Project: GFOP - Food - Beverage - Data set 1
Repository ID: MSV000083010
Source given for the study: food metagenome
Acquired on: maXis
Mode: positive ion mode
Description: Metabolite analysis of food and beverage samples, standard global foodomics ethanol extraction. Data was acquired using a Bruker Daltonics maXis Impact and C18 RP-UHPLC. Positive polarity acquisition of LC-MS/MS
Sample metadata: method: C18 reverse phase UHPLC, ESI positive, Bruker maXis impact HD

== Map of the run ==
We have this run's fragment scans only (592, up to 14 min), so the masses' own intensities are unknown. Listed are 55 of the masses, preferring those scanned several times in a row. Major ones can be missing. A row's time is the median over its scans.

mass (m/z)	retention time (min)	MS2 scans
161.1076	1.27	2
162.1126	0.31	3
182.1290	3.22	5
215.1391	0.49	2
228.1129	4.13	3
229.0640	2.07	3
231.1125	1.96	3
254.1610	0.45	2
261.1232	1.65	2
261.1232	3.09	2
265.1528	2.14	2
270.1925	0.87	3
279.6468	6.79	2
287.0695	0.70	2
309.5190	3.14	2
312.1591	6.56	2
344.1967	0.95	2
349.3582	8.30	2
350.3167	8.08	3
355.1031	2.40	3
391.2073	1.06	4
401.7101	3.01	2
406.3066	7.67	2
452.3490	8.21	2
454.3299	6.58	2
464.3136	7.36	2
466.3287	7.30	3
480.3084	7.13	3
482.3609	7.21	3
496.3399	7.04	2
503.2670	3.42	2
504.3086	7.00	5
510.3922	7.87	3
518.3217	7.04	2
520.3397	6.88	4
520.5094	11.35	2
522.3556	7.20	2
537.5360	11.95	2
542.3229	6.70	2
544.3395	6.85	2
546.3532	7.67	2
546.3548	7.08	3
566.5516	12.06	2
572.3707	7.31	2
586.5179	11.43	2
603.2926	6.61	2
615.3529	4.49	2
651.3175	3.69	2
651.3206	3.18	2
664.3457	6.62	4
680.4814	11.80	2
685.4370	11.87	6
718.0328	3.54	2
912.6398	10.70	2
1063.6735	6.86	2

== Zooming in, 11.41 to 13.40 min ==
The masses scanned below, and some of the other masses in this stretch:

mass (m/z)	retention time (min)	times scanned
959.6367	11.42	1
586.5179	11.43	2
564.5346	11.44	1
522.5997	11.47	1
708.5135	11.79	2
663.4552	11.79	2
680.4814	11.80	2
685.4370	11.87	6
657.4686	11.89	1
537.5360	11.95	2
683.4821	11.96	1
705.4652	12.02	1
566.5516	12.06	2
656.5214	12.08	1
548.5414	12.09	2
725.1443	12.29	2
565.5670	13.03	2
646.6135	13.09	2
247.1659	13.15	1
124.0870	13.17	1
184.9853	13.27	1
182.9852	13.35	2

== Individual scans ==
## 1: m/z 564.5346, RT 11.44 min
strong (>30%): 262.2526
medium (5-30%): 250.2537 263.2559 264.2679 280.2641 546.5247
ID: C36H70NO3+; most likely C36H69NO3 as [M+H]+. No structure assigned.
Fragment ions:
  m/z 546.5247 C36H68NO2+
  m/z 280.2641 C18H34NO+
  m/z 264.2679 C18H34N+
  m/z 262.2526 C18H32N+
  m/z 250.2537 C17H32N+

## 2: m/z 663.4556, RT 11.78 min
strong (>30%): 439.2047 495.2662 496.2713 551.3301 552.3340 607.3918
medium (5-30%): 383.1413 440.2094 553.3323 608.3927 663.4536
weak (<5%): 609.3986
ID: Neutral formula C42H63O4P ([M+H]+); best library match Tris(2,4-di-tert-butylphenyl)phosphate, SMILES CC(C)(C)c1ccc(OP(=O)(Oc2ccc(C(C)(C)C)cc2C(C)(C)C)Oc2ccc(C(C)(C)C)cc2C(C)(C)C)c(C(C)(C)C)c1.
Fragment ions:
  m/z 663.4536 C42H64O4P+ (precursor)
  m/z 607.3918 C38H56O4P+
  m/z 551.3301 C34H48O4P+
  m/z 495.2662 C30H40O4P+
  m/z 439.2047 C26H32O4P+
  m/z 383.1413 C22H24O4P+

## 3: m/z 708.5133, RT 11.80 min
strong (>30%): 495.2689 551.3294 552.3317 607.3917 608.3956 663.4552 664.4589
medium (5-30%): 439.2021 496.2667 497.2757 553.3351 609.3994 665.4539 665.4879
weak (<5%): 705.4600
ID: Neutral losses: C2H7N to 663.4552. Tentative formulas, best first: C51H66NO+ 0.12. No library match.

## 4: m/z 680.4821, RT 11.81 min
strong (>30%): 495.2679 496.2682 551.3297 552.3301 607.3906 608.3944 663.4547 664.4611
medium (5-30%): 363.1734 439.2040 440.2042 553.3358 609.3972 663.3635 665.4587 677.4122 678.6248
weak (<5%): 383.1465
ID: Elutes with scan 2, and together they fit one molecule, C42H63O4P, as [M+H]+ there and [M+NH4]+ here. [M+NH4]+ of C42H63O4P, probably Tris(2,4-di-tert-butylphenyl)phosphate, CC(C)(C)c1ccc(OP(=O)(Oc2ccc(C(C)(C)C)cc2C(C)(C)C)Oc2ccc(C(C)(C)C)cc2C(C)(C)C)c(C(C)(C)C)c1.
Fragment ions:
  m/z 664.4611 C42H65O4P+•
  m/z 663.4547 C42H64O4P+
  m/z 607.3906 C38H56O4P+
  m/z 551.3297 C34H48O4P+
  m/z 495.2679 C30H40O4P+
  m/z 439.2040 C26H32O4P+
Chance of each structure for C42H63O4P [M+NH4]+:
  Tris(2,4-di-tert-butylphenyl)phosphate, CC(C)(C)c1ccc(OP(=O)(Oc2ccc(C(C)(C)C)cc2C(C)(C)C)Oc2ccc(C(C)(C)C)cc2C(C)(C)C)c(C(C)(C)C)c1: 80%
  not listed: 20%

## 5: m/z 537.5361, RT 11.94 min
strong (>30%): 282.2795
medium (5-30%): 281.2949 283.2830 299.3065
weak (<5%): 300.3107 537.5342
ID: Tentatively N-[2-(hexadecanoylamino)ethyl]hexadecanamide, CCCCCCCCCCCCCCCC(=O)NCCNC(=O)CCCCCCCCCCCCCCC or a related isomer (C34H68N2O2, [M+H]+). Class: Fatty Acyls.
Fragment ions:
  m/z 537.5342 C34H69N2O2+ (precursor)
  m/z 299.3065 C18H39N2O+
  m/z 282.2795 C18H36NO+
  m/z 281.2949 C18H37N2+

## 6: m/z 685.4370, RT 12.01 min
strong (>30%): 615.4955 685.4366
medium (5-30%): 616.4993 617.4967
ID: This mass peaks at the same time as that of scan 2, and the two masses fit one molecule, C42H63O4P, as [M+H]+ there and [M+Na]+ here. The ion is then C42H63NaO4P+.

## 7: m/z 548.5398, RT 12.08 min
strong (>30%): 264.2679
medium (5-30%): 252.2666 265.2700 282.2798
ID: ceramide; Cer 18:1;O2/18:0; C36H71NO3; [M+H-H2O]+. Double-bond positions are not determined.
Fragment ions:
  m/z 282.2798 C18H36NO+
  m/z 264.2679 C18H34N+

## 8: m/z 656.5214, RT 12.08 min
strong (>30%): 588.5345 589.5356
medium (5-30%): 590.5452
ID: Likely inorganic or metal-containing ion.

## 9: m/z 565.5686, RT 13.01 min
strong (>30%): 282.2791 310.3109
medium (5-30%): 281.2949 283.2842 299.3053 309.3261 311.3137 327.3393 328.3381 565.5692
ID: Tentatively N-[2-(hexadecanoylamino)ethyl]octadecanamide, CCCCCCCCCCCCCCCCCC(=O)NCCNC(=O)CCCCCCCCCCCCCCC or a related isomer (C36H72N2O2, [M+H]+). Class: Fatty Acyls.
Fragment ions:
  m/z 565.5692 C36H73N2O2+ (precursor)
  m/z 310.3109 C20H40NO+
  m/z 309.3261 C20H41N2+
  m/z 299.3053 C18H39N2O+
  m/z 282.2791 C18H36NO+
  m/z 281.2949 C18H37N2+

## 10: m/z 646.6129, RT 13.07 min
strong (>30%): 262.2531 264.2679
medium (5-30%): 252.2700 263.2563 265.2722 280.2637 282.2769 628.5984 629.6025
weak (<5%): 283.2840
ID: Lipid Cer 42:3;O2 (C42H79NO3, [M+H]+); chains and positions are not fixed. A better scan would help confirm this.
Fragment ions:
  m/z 280.2637 C18H34NO+
  m/z 264.2679 C18H34N+
  m/z 262.2531 C18H32N+

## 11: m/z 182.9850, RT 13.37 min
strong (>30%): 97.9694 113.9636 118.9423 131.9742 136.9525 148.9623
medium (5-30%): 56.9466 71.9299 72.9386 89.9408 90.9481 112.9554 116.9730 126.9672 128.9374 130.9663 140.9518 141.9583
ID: Likely inorganic or metal-containing ion.

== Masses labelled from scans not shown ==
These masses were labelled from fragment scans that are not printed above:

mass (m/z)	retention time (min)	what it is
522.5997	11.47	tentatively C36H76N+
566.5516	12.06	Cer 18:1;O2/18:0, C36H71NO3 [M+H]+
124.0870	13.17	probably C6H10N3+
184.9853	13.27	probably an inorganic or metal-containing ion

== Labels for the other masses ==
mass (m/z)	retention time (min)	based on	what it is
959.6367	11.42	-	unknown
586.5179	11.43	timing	probably [M+Na]+ of the molecule that gives 564.5346 (C36H69NO3)
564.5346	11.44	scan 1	probably C36H69NO3 [M+H]+
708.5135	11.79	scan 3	unknown
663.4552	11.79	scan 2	putatively Tris(2,4-di-tert-butylphenyl)phosphate, C42H63O4P [M+H]+, usually a lab contaminant
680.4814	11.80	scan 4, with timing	probably [M+NH4]+ of the molecule that gives 663.4552 (putatively Tris(2,4-di-tert-butylphenyl)phosphate), usually a lab contaminant
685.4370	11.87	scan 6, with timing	probably [M+Na]+ of the molecule that gives 663.4552 (putatively Tris(2,4-di-tert-butylphenyl)phosphate), usually a lab contaminant
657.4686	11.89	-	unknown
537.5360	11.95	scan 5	tentatively N-[2-(hexadecanoylamino)ethyl]hexadecanamide or an isomer, C34H68N2O2 [M+H]+, usually a lab contaminant
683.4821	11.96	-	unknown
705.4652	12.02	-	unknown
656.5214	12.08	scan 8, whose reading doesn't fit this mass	unknown
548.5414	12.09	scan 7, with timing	probably [M+H-H2O]+ of the molecule that gives 566.5516 (Cer 18:1;O2/18:0)
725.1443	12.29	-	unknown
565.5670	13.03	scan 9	tentatively N-[2-(hexadecanoylamino)ethyl]octadecanamide or an isomer, C36H72N2O2 [M+H]+, usually a lab contaminant
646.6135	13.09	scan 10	likely Cer 42:3;O2, C42H79NO3 [M+H]+
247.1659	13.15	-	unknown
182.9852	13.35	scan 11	probably an inorganic or metal-containing ion

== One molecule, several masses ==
- At 11.44 min, 2 masses probably come from one molecule, C36H69NO3: 564.5346 [M+H]+ and 586.5179 [M+Na]+.
- At 11.79 min, 3 masses probably come from one molecule, putatively Tris(2,4-di-tert-butylphenyl)phosphate (C42H63O4P), usually a lab contaminant: 663.4552 [M+H]+, 685.4370 [M+Na]+ and 680.4814 [M+NH4]+.
- At 12.06 min, 2 masses probably come from one molecule, Cer 18:1;O2/18:0 (C36H71NO3): 566.5516 [M+H]+ and 548.5414 [M+H-H2O]+.